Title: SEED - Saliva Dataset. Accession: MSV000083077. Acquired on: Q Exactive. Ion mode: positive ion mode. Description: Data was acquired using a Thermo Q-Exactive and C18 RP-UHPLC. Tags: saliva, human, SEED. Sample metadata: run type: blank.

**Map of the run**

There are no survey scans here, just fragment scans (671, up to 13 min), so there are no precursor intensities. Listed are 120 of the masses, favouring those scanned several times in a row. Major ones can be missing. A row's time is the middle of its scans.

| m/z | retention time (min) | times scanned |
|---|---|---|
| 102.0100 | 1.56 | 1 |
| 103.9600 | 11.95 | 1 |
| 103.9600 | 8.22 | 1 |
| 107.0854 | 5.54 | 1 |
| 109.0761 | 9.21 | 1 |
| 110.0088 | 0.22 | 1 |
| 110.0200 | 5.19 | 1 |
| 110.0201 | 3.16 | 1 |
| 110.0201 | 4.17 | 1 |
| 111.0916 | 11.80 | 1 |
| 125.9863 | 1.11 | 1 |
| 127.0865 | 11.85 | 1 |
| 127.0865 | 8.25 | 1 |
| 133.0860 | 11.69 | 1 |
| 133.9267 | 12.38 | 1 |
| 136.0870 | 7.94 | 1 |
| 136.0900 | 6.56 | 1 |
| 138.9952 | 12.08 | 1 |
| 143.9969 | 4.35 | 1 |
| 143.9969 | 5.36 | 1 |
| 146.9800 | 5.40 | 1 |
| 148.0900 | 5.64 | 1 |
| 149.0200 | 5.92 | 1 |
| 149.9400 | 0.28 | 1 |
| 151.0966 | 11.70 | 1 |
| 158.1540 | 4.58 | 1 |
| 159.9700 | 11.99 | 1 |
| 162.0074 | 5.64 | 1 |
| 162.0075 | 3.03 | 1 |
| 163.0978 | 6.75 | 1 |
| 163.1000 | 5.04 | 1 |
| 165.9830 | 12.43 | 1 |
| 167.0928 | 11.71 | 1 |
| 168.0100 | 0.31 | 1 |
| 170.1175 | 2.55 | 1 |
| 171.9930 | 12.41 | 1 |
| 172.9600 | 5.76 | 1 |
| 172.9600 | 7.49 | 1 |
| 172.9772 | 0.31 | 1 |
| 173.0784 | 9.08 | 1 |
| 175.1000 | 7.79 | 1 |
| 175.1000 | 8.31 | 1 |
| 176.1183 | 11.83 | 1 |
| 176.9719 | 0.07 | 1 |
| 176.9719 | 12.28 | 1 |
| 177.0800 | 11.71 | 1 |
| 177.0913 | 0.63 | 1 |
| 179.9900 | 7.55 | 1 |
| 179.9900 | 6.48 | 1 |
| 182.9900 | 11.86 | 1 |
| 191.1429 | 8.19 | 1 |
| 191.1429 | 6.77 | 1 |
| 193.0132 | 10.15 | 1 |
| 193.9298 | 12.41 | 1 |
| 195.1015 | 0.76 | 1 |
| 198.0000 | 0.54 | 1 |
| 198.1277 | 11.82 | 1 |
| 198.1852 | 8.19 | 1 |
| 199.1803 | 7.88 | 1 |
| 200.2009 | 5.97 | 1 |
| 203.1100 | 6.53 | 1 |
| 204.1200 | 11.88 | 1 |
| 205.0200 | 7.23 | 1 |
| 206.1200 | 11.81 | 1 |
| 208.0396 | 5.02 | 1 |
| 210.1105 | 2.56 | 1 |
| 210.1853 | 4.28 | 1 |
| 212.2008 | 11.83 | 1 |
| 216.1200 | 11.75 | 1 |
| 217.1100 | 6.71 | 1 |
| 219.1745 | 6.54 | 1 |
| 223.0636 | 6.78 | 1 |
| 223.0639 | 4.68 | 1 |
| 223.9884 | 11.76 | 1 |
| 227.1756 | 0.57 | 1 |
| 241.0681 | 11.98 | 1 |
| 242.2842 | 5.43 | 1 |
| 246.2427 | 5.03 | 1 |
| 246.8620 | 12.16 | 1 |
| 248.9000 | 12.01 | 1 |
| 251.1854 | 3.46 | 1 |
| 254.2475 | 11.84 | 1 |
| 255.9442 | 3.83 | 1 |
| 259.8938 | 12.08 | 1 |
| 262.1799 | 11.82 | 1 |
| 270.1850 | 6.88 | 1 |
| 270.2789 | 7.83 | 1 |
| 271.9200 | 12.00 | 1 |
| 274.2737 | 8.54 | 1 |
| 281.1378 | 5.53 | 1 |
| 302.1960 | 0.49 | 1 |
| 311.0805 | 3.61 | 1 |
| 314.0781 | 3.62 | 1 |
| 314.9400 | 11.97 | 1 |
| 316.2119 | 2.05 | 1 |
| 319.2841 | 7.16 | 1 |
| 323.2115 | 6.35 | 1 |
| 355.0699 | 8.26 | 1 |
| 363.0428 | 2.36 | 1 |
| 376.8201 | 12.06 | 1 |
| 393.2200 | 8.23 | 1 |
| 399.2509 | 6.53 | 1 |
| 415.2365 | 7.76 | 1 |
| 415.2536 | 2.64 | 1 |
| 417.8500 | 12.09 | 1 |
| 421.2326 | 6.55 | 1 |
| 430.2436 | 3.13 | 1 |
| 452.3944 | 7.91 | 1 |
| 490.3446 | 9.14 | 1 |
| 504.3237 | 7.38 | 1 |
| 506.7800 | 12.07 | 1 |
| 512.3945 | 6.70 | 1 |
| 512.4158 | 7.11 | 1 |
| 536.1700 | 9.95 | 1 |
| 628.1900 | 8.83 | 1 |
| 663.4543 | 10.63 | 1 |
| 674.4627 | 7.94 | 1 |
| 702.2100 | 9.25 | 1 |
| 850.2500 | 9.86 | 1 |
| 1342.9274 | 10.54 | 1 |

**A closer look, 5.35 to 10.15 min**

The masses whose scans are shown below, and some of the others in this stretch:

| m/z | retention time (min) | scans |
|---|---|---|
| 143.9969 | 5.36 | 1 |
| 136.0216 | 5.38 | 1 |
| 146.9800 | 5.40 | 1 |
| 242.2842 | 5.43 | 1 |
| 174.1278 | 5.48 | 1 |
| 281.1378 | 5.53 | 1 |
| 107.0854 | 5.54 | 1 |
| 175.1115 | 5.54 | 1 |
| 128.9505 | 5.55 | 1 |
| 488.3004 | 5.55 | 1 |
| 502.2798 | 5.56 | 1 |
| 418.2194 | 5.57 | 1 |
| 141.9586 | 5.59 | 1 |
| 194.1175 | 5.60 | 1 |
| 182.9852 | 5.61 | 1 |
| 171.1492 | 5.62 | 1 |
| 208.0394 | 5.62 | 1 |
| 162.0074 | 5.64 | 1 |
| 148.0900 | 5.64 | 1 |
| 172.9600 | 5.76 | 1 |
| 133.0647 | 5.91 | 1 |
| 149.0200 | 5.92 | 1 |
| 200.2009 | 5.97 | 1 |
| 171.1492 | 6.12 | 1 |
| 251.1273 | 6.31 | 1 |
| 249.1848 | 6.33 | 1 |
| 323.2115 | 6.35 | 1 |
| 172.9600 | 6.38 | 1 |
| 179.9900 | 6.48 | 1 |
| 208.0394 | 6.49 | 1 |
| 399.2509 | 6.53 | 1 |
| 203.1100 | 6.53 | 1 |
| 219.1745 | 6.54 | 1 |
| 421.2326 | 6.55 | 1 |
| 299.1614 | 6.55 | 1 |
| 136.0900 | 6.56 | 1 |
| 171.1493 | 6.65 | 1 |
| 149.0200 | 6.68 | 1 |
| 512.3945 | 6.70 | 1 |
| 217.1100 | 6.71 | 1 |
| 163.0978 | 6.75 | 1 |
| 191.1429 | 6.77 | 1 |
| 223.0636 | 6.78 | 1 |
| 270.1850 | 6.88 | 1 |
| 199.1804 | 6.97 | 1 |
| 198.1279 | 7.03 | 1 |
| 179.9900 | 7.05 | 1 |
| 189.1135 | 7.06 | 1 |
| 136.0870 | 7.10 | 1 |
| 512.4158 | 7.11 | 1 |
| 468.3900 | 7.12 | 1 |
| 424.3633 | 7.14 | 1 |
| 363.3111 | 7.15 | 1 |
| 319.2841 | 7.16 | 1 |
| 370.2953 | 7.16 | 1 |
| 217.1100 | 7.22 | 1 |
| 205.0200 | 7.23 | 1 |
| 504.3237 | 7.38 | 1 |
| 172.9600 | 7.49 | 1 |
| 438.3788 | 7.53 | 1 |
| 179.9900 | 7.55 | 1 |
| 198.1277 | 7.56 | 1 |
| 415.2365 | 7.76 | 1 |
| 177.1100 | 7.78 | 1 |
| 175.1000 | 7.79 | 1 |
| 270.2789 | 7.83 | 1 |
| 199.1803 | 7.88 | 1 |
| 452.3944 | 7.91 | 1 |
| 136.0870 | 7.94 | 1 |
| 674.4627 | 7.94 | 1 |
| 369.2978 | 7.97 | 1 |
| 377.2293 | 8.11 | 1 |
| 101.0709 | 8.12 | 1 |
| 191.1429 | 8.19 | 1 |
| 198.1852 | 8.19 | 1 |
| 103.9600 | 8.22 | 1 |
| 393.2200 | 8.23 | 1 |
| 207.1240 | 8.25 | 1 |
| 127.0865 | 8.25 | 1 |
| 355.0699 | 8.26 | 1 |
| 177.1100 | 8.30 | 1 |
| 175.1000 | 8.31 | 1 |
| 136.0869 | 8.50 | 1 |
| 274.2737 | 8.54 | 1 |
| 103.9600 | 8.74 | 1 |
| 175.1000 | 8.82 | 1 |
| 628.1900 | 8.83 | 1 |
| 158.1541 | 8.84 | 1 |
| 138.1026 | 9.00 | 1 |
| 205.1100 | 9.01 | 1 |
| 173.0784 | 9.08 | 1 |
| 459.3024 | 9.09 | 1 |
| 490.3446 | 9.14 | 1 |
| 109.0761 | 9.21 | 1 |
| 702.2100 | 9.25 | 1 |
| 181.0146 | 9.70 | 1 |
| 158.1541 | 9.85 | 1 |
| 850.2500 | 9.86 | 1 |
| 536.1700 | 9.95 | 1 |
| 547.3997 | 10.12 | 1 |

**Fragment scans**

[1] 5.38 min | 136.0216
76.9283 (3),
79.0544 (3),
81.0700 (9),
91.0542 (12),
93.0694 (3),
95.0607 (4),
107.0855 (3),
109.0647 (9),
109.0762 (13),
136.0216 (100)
Tentative composition C7H6NS+. This spectrum alone may not be enough to confirm it.

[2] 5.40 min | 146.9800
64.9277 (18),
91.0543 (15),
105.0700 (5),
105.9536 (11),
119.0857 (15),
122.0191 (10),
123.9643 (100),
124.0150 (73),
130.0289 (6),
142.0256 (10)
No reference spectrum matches. No formula scored well.

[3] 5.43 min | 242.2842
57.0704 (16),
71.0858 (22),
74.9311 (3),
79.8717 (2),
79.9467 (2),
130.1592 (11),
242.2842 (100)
Ion formula C16H36N+; adduct and structure open. Estimated probability 1.00. Class: Organonitrogen compounds.
Assigned peaks: m/z 242.2842 C16H36N+ (precursor); m/z 130.1592 C8H20N+; m/z 71.0858 C5H11+; m/z 57.0704 C4H9+

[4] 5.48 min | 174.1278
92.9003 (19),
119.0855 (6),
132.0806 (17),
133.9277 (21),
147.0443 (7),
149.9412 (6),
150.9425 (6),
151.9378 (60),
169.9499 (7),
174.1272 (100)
Tentative composition C12H16N+.

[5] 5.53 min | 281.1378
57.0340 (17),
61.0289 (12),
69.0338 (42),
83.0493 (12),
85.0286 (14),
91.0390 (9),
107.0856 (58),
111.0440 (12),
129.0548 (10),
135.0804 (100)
Ion formula C15H21O5+; adduct and structure open. Estimated probability 1.00.
Assigned peaks: m/z 135.0804 C9H11O+; m/z 129.0548 C6H9O3+; m/z 111.0440 C6H7O2+; m/z 107.0856 C8H11+; m/z 91.0390 C3H7O3+; m/z 85.0286 C4H5O2+; m/z 83.0493 C5H7O+; m/z 69.0338 C4H5O+; m/z 61.0289 C2H5O2+; m/z 57.0340 C3H5O+
Ranked candidates for C15H22O6 [M+H-H2O]+: Cc1ccc(C2OC(CO)C(O)C(C(O)CO)O2)cc1C: 0.27; Cc1ccc(C2OCC(O)C(C(O)C(O)CO)O2)cc1C: 0.09; Cc1ccc(C2OCC(O)C(C(O)C(O)CO)O2)c(C)c1: 0.07; not listed: 0.57

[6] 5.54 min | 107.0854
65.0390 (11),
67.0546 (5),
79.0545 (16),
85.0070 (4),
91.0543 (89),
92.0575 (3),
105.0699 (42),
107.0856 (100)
Ion formula C8H11+; adduct and structure open. Estimated probability 1.00.
Assigned peaks: m/z 107.0856 C8H11+ (precursor); m/z 91.0543 C7H7+ (CH4 lost); m/z 79.0545 C6H7+ (C2H4 lost); m/z 67.0546 C5H7+ (C3H4 lost); m/z 65.0390 C5H5+ (C3H6 lost)

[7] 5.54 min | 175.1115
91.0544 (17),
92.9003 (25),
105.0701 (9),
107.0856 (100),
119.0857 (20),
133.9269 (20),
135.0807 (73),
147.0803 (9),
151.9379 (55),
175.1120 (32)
Ion formula C12H15O+; adduct and structure open. Estimated probability 0.94.
Assigned peaks: m/z 175.1120 C12H15O+ (precursor); m/z 147.0803 C10H11O+ (C2H4 lost); m/z 135.0807 C9H11O+ (C3H4 lost); m/z 119.0857 C9H11+ (C3H4O lost); m/z 107.0856 C8H11+ (C4H4O lost); m/z 105.0701 C8H9+ (C4H6O lost); m/z 91.0544 C7H7+ (C5H8O lost)

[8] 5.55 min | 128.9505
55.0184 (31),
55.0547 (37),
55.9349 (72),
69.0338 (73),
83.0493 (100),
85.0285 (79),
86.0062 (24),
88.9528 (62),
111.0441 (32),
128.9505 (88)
Tentative composition C2H3Cl2O2+. This spectrum alone may not be enough to confirm it. Some main peaks are unassigned, so the spectrum may be mixed.

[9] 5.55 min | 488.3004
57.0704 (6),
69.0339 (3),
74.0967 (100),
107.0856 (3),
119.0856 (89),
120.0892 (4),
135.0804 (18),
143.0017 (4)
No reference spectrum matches. No formula scored well. Small ions: 135.0804 C9H11O+, 119.0856 C9H11+, 74.0967 C4H12N+, 57.0704 C4H9+.

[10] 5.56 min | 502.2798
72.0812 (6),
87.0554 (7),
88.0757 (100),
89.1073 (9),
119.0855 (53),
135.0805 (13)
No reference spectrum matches. No formula scored well. Small ions: 135.0805 C9H11O+, 119.0855 C9H11+, 89.1073 C4H13N2+, 88.0757 C4H10NO+, 87.0554 C3H7N2O+, 72.0812 C4H10N+.

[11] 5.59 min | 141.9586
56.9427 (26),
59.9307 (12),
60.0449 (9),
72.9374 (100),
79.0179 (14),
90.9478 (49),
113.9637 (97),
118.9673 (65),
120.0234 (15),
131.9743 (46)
Likely inorganic or metal-containing ion. Estimated probability 0.80.

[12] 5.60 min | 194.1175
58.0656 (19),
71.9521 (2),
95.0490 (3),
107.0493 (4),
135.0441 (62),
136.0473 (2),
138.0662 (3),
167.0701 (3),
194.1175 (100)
Tentatively (4-carboxyphenyl)methyl-trimethylazanium, C[N+](C)(C)Cc1ccc(C(=O)O)cc1 (C11H16NO2, [M]+). Estimated probability 0.57.
Assigned peaks: m/z 194.1175 C11H16NO2+ (precursor); m/z 135.0441 C8H7O2+ (C3H9N lost); m/z 107.0493 C7H7O+ (C4H9NO lost); m/z 95.0490 C6H7O+ (C5H9NO lost); m/z 58.0656 C3H8N+
Ranked candidates for C11H16NO2 [M]+: (4-carboxyphenyl)methyl-trimethylazanium, C[N+](C)(C)Cc1ccc(C(=O)O)cc1: 0.57; (3-carboxyphenyl)methyl-trimethylazanium, C[N+](C)(C)Cc1cccc(C(=O)O)c1: 0.06; not listed: 0.37

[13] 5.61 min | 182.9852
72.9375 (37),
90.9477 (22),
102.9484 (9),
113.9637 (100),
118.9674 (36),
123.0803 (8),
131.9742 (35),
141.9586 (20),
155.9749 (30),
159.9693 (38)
Likely inorganic or metal-containing ion. Estimated probability 0.80.

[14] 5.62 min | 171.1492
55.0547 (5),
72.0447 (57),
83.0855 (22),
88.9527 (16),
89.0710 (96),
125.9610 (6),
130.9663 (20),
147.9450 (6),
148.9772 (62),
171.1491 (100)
Tentatively 3-Cyclohexyl-1,1-dimethylurea, CN(C)C(=O)NC1CCCCC1 or a related isomer (C9H18N2O, [M+H]+). Estimated probability 0.56.
Assigned peaks: m/z 171.1491 C9H19N2O+ (precursor); m/z 89.0710 C3H9N2O+ (C6H10 lost); m/z 83.0855 C6H11+ (C3H8N2O lost); m/z 72.0447 C3H6NO+ (C6H13N lost); m/z 55.0547 C4H7+
Ranked candidates for C9H18N2O [M+H]+: 3-Cyclohexyl-1,1-dimethylurea, CN(C)C(=O)NC1CCCCC1: 0.24; not listed: 0.76

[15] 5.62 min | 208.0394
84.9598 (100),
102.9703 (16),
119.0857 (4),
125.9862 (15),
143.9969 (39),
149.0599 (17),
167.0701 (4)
Likely inorganic or metal-containing ion. Estimated probability 0.80.

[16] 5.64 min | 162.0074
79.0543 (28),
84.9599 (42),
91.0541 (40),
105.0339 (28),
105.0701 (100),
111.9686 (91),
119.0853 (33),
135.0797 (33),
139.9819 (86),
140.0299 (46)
Likely inorganic or metal-containing ion. A better scan would help confirm this. Estimated probability 0.78.

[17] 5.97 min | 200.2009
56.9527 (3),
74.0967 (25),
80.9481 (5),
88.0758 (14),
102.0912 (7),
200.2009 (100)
C12H26NO+; most likely C12H25NO as [M+H]+. No structure assigned. Estimated probability 0.92.
Assigned peaks: m/z 200.2009 C12H26NO+ (precursor); m/z 102.0912 C5H12NO+ (C7H14 lost); m/z 88.0758 C4H10NO+; m/z 74.0967 C4H12N+
Ranked candidates for C12H25NO [M+H]+: Dodecanamide, CCCCCCCCCCCC(N)=O: 0.37; N,N-diethyloctanamide, CCCCCCCC(=O)N(CC)CC: 0.08; not listed: 0.55

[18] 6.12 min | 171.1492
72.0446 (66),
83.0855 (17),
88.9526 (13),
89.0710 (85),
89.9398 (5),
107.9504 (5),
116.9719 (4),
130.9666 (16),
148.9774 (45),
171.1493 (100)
C9H19N2O+; most likely C9H18N2O as [M+H]+. No structure assigned. Estimated probability 0.96.
Assigned peaks: m/z 171.1493 C9H19N2O+ (precursor); m/z 89.0710 C3H9N2O+ (C6H10 lost); m/z 83.0855 C6H11+ (C3H8N2O lost); m/z 72.0446 C3H6NO+ (C6H13N lost)
Ranked candidates for C9H18N2O [M+H]+: 3-Cyclohexyl-1,1-dimethylurea, CN(C)C(=O)NC1CCCCC1: 0.46; not listed: 0.54

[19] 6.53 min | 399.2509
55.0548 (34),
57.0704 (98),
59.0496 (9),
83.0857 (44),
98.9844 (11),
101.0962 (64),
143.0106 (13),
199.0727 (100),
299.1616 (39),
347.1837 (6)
Ion formula C18H40O7P+; adduct and structure open. Estimated probability 1.00. Class: Organic phosphoric acids and derivatives.
Assigned peaks: m/z 299.1616 C12H28O6P+; m/z 199.0727 C6H16O5P+; m/z 143.0106 C2H8O5P+; m/z 101.0962 C6H13O+; m/z 98.9844 H4O4P+; m/z 83.0857 C6H11+; m/z 59.0496 C3H7O+; m/z 57.0704 C4H9+; m/z 55.0548 C4H7+

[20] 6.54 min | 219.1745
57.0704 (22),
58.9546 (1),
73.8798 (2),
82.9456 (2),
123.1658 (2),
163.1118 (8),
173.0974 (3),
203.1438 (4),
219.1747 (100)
C15H23O+; most likely C15H22O as [M+H]+. No structure assigned. Estimated probability 0.93.
Assigned peaks: m/z 219.1747 C15H23O+ (precursor); m/z 203.1438 C14H19O+ (CH4 lost); m/z 163.1118 C11H15O+ (C4H8 lost); m/z 57.0704 C4H9+
Ranked candidates: 3,5-Di-tert-butylbenzaldehyde, CC(C)(C)c1cc(C=O)cc(C(C)(C)C)c1 as [M+H]+: 0.37; 3,5-Di-tert-butyl-4-hydroxybenzyl alcohol, CC(C)(C)c1cc(CO)cc(C(C)(C)C)c1O as [M+H-H2O]+: 0.05; not listed: 0.58

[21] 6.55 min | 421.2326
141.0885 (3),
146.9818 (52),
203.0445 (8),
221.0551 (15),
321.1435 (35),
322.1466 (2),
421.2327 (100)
C18H39NaO7P+; most likely C18H39O7P as [M+Na]+. No structure assigned. Estimated probability 1.00. Class: Organic phosphoric acids and derivatives.
Assigned peaks: m/z 421.2327 C18H39NaO7P+ (precursor); m/z 321.1435 C12H27NaO6P+; m/z 221.0551 C6H15NaO5P+; m/z 203.0445 C6H13NaO4P+; m/z 146.9818 C2H5NaO4P+; m/z 141.0885 C6H14NaO2+
Ranked candidates for C18H39O7P [M+Na]+: Tri(butoxyethyl)phosphate, CCCCOCCOP(=O)(OCCOCCCC)OCCOCCCC: 0.17; not listed: 0.83

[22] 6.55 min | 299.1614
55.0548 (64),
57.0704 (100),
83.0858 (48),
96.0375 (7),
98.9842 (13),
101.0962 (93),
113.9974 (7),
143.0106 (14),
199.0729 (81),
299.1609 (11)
C12H27O6P, seen as [M+H]+. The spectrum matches Bis(2-butoxyethyl) hydrogen phosphate, CCCCOCCOP(=O)(O)OCCOCCCC (MSI level 2).
Assigned peaks: m/z 299.1609 C12H28O6P+ (precursor); m/z 199.0729 C6H16O5P+; m/z 143.0106 C2H8O5P+; m/z 101.0962 C6H13O+; m/z 98.9842 H4O4P+; m/z 83.0858 C6H11+; m/z 57.0704 C4H9+; m/z 55.0548 C4H7+

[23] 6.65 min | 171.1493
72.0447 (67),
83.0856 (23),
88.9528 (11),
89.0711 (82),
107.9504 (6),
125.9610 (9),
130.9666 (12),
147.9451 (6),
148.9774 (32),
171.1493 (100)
C9H19N2O+; most likely C9H18N2O as [M+H]+. No structure assigned. Estimated probability 0.96.
Assigned peaks: m/z 171.1493 C9H19N2O+ (precursor); m/z 89.0711 C3H9N2O+ (C6H10 lost); m/z 83.0856 C6H11+ (C3H8N2O lost); m/z 72.0447 C3H6NO+ (C6H13N lost)
Ranked candidates for C9H18N2O [M+H]+: 3-Cyclohexyl-1,1-dimethylurea, CN(C)C(=O)NC1CCCCC1: 0.46; not listed: 0.54

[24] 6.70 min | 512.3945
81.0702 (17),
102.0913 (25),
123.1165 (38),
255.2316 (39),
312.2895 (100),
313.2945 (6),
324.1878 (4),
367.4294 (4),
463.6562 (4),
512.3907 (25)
Tentative composition C29H54NO6+. Estimated probability 0.77.
Assigned peaks: m/z 512.3907 C29H54NO6+ (precursor); m/z 312.2895 C19H38NO2+; m/z 255.2316 C16H31O2+; m/z 123.1165 C9H15+; m/z 102.0913 C5H12NO+; m/z 81.0702 C6H9+

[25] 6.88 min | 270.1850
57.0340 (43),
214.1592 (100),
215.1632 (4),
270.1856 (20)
C18H24NO+; most likely C18H23NO as [M+H]+. No structure assigned. Estimated probability 0.96.
Assigned peaks: m/z 270.1856 C18H24NO+ (precursor); m/z 214.1592 C15H20N+ (C3H4O lost); m/z 57.0340 C3H5O+

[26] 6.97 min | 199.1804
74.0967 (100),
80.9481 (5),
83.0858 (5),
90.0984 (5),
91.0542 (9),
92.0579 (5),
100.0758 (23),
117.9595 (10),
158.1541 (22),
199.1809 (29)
C11H23N2O+; most likely C11H22N2O as [M+H]+. No structure assigned. Estimated probability 0.93.
Assigned peaks: m/z 199.1809 C11H23N2O+ (precursor); m/z 158.1541 C9H20NO+ (C2H3N lost); m/z 100.0758 C5H10NO+ (C6H13N lost); m/z 91.0542 C7H7+; m/z 83.0858 C6H11+; m/z 74.0967 C4H12N+
Ranked candidates for C11H22N2O [M+H]+: 3-cyclohexyl-1,1-diethylurea, CCN(CC)C(=O)NC1CCCCC1: 0.38; not listed: 0.62

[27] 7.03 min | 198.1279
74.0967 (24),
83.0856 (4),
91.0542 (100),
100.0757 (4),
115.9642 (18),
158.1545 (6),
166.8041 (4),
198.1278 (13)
Ion formula C14H16N+; adduct and structure open. Estimated probability 1.00. Class: Benzene and substituted derivatives.
Assigned peaks: m/z 198.1278 C14H16N+ (precursor); m/z 91.0542 C7H7+; m/z 83.0856 C6H11+

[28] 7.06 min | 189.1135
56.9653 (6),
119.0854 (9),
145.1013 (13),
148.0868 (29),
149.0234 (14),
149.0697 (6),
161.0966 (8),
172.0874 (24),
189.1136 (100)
Ion formula C10H13N4+; adduct and structure open. Estimated probability 0.96.
Assigned peaks: m/z 189.1136 C10H13N4+ (precursor); m/z 172.0874 C10H10N3+ (NH3 lost); m/z 148.0868 C8H10N3+ (C2H3N lost)

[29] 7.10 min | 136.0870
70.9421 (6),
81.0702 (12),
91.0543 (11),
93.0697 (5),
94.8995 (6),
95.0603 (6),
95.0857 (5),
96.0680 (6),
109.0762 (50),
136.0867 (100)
Ion formula C7H10N3+; adduct and structure open. Estimated probability 1.00.
Assigned peaks: m/z 136.0867 C7H10N3+ (precursor); m/z 109.0762 C6H9N2+ (HCN lost); m/z 95.0603 C5H7N2+ (C2H3N lost); m/z 81.0702 C6H9+ (CHN3 lost)

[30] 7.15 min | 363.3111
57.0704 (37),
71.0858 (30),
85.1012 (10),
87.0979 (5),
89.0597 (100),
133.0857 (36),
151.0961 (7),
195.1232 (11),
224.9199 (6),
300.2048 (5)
C20H42O5, [M+H]+: 3,6,9,12-Tetraoxatetracosan-1-ol or an isomer (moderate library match). CCCCCCCCCCCCOCCOCCOCCOCCO Chain, branch and double-bond positions are not determined.
Assigned peaks: m/z 195.1232 C8H19O5+; m/z 151.0961 C6H15O4+; m/z 85.1012 C6H13+; m/z 71.0858 C5H11+; m/z 57.0704 C4H9+

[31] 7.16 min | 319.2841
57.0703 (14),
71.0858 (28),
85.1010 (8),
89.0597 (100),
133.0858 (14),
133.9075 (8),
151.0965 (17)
Putatively Triethylene Glycol Monododecyl Ether (C18H38O4, [M+H]+): CCCCCCCCCCCCOCCOCCOCCO Chain isomers are possible.
Assigned peaks: m/z 151.0965 C6H15O4+; m/z 85.1010 C6H13+; m/z 71.0858 C5H11+; m/z 57.0703 C4H9+

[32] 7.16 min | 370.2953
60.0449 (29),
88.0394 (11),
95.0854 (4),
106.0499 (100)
Ion formula C21H40NO4+; adduct and structure open. Estimated probability 1.00.
Assigned peaks: m/z 106.0499 C3H8NO3+; m/z 88.0394 C3H6NO2+; m/z 60.0449 C2H6NO+

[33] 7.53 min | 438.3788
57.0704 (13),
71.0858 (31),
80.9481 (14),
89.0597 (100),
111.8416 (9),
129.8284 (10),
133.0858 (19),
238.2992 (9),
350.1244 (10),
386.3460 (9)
C23H52NO6+; most likely C23H48O6 as [M+NH4]+. No structure assigned. Estimated probability 0.92. Class: Organooxygen compounds. A better scan would help confirm this.
Assigned peaks: m/z 71.0858 C5H11+; m/z 57.0704 C4H9+

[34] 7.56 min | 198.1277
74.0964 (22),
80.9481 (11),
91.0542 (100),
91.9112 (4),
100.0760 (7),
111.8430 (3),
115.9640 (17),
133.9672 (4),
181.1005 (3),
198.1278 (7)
Ion formula C14H16N+; adduct and structure open. Estimated probability 1.00.
Assigned peaks: m/z 198.1278 C14H16N+ (precursor); m/z 91.0542 C7H7+

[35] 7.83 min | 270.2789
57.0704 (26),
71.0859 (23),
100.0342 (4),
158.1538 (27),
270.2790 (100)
C17H36NO+; most likely C17H35NO as [M+H]+. No structure assigned. Estimated probability 0.97.
Assigned peaks: m/z 270.2790 C17H36NO+ (precursor); m/z 158.1538 C9H20NO+; m/z 71.0859 C5H11+; m/z 57.0704 C4H9+
Ranked candidates for C17H35NO [M+H]+: N,N-bis(2-ethylhexyl)formamide, CCCCC(CC)CN(C=O)CC(CC)CCCC: 0.28; N,N-dioctylformamide, CCCCCCCCN(C=O)CCCCCCCC: 0.06; N-octylnonanamide, CCCCCCCCNC(=O)CCCCCCCC: 0.04; not listed: 0.62

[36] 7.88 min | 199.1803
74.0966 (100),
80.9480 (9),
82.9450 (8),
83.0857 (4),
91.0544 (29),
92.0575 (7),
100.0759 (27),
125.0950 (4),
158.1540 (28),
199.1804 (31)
C11H23N2O+; most likely C11H22N2O as [M+H]+. No structure assigned. Estimated probability 0.92. Class: Organic carbonic acids and derivatives.
Assigned peaks: m/z 199.1804 C11H23N2O+ (precursor); m/z 158.1540 C9H20NO+ (C2H3N lost); m/z 100.0759 C5H10NO+ (C6H13N lost); m/z 91.0544 C7H7+; m/z 83.0857 C6H11+; m/z 74.0966 C4H12N+
Ranked candidates for C11H22N2O [M+H]+: 3-cyclohexyl-1,1-diethylurea, CCN(CC)C(=O)NC1CCCCC1: 0.38; not listed: 0.62

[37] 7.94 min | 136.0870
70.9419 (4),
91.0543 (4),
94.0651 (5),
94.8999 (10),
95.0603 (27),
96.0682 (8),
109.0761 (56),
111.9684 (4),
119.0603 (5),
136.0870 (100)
Ion formula C7H10N3+; adduct and structure open. Estimated probability 1.00.
Assigned peaks: m/z 136.0870 C7H10N3+ (precursor); m/z 119.0603 C7H7N2+ (NH3 lost); m/z 109.0761 C6H9N2+ (HCN lost); m/z 95.0603 C5H7N2+ (C2H3N lost); m/z 94.0651 C6H8N+ (CH2N2 lost)

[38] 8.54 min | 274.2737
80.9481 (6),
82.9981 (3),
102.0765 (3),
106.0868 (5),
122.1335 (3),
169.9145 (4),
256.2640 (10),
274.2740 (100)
Tentative composition C16H36NO2+.

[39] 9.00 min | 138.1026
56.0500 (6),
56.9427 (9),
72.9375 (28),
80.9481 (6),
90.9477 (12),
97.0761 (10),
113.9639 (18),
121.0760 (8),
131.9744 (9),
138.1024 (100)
Ion formula C7H12N3+; adduct and structure open.

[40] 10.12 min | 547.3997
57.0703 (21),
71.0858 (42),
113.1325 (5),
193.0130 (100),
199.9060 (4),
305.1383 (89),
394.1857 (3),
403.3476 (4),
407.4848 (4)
Ion formula C33H55O6+; adduct and structure open. Estimated probability 1.00. Class: Benzene and substituted derivatives.
Assigned peaks: m/z 305.1383 C17H21O5+; m/z 193.0130 C9H5O5+; m/z 113.1325 C8H17+; m/z 71.0858 C5H11+; m/z 57.0703 C4H9+

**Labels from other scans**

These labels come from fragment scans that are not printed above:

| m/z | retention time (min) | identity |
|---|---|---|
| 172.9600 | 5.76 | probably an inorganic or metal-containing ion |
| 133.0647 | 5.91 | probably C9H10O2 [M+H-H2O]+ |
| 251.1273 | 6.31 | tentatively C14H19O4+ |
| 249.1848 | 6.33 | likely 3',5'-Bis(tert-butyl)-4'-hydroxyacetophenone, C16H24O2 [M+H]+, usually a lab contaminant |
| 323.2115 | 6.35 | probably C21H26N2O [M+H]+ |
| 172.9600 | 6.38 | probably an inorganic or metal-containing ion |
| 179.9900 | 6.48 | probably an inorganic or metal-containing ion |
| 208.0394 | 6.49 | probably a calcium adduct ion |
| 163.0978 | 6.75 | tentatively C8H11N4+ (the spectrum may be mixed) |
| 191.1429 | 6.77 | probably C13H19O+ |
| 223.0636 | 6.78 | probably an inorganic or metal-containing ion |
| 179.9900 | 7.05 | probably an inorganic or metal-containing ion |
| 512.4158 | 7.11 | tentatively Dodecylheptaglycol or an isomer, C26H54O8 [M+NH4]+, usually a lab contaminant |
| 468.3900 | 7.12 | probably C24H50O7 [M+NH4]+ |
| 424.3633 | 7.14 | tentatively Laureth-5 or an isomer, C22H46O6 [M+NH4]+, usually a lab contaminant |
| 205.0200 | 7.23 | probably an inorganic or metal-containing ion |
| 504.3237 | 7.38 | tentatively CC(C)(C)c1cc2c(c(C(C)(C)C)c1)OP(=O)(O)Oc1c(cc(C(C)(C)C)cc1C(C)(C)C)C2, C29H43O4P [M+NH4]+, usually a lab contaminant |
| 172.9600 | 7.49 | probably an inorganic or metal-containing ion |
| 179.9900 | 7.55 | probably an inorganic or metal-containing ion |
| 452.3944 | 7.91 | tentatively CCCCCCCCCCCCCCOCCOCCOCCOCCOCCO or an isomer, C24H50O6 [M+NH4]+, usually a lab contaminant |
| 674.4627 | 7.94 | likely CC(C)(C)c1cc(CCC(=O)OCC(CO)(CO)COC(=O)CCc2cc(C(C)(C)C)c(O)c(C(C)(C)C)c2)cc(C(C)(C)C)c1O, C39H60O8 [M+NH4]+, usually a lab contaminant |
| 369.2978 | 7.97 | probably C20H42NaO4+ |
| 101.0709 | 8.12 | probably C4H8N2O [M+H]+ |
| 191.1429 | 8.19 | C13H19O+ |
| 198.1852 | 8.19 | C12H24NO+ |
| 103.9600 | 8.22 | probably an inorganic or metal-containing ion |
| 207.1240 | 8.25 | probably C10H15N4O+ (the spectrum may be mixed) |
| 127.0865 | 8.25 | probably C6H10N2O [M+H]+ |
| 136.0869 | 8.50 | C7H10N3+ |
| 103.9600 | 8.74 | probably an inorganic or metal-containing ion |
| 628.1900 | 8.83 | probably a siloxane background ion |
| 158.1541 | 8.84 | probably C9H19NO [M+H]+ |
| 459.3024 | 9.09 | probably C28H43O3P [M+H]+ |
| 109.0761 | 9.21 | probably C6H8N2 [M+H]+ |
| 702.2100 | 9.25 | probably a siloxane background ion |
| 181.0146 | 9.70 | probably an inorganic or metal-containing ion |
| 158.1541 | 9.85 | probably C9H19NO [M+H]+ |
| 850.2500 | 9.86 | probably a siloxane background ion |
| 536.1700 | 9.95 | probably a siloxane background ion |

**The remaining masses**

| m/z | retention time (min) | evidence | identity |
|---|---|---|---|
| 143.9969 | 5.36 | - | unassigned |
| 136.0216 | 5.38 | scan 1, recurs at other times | tentatively C7H6NS+ (perhaps background, or a peak's tail) |
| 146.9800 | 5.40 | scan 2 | unassigned |
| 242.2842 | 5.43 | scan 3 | C16H36N+ |
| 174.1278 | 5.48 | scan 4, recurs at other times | tentatively C12H16N+ (perhaps background, or a peak's tail) |
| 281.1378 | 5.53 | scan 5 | C15H21O5+ |
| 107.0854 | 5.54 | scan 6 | C8H11+ |
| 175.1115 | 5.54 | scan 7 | C12H15O+ |
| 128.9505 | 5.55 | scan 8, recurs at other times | tentatively C2H3Cl2O2+ (the spectrum may be mixed) (perhaps background, or a peak's tail) |
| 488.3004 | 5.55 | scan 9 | unassigned |
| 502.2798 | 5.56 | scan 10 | unassigned |
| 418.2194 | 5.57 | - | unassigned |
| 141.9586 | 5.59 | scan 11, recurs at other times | probably an inorganic or metal-containing ion (perhaps background, or a peak's tail) |
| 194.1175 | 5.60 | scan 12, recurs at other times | tentatively (4-carboxyphenyl)methyl-trimethylazanium, C11H16NO2 [M]+, usually a lab contaminant (perhaps background, or a peak's tail) |
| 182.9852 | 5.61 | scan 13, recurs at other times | probably an inorganic or metal-containing ion (perhaps background, or a peak's tail) |
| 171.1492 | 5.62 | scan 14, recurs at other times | tentatively 3-Cyclohexyl-1,1-dimethylurea or an isomer, C9H18N2O [M+H]+ (perhaps background, or a peak's tail) |
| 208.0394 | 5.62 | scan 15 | probably an inorganic or metal-containing ion |
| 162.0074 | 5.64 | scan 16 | probably an inorganic or metal-containing ion |
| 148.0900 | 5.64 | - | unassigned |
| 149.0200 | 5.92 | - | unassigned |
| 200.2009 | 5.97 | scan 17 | probably C12H25NO [M+H]+ |
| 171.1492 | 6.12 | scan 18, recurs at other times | probably C9H18N2O [M+H]+ (perhaps background, or a peak's tail) |
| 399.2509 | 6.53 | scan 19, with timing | probably [M+H]+ of the molecule that gives 421.2326 (C18H39O7P) |
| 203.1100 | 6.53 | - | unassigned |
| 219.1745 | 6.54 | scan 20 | probably C15H22O [M+H]+ |
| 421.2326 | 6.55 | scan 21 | probably C18H39O7P [M+Na]+ |
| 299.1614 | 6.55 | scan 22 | putatively Bis(2-butoxyethyl) hydrogen phosphate, C12H27O6P [M+H]+, usually a lab contaminant |
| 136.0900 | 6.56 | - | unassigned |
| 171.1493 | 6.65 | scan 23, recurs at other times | probably C9H18N2O [M+H]+ (perhaps background, or a peak's tail) |
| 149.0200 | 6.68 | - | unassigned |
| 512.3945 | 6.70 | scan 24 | tentatively C29H54NO6+ |
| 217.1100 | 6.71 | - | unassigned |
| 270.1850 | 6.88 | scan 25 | probably C18H23NO [M+H]+ |
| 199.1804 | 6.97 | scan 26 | probably C11H22N2O [M+H]+ |
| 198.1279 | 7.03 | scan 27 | C14H16N+ |
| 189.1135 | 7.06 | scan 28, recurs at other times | C10H13N4+ (perhaps background, or a peak's tail) |
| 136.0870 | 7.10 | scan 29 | C7H10N3+ |
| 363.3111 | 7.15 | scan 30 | tentatively 3,6,9,12-Tetraoxatetracosan-1-ol or an isomer, C20H42O5 [M+H]+, usually a lab contaminant |
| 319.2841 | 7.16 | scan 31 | putatively Triethylene Glycol Monododecyl Ether or an isomer, C18H38O4 [M+H]+, usually a lab contaminant |
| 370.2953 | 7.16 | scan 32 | C21H40NO4+ |
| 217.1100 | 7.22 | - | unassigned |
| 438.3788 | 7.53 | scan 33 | probably C23H48O6 [M+NH4]+ |
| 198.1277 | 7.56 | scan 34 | C14H16N+ |
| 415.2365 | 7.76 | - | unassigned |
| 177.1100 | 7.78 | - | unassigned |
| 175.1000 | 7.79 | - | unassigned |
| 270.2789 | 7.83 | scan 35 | probably C17H35NO [M+H]+ |
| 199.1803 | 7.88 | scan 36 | probably C11H22N2O [M+H]+ |
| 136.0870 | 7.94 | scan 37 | C7H10N3+ |
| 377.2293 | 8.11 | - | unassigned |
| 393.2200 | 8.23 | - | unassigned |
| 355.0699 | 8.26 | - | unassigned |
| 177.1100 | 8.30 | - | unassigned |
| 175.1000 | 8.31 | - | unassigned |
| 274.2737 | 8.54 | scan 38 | tentatively C16H36NO2+ |
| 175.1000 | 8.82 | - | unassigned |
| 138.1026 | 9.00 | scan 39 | probably C7H12N3+ |
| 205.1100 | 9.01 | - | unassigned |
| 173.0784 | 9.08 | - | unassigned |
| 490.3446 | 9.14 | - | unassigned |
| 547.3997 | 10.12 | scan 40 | C33H55O6+ |

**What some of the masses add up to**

- At 6.55 min, 2 masses probably come from one molecule, C18H39O7P: 421.2326 [M+Na]+ and 399.2509 [M+H]+.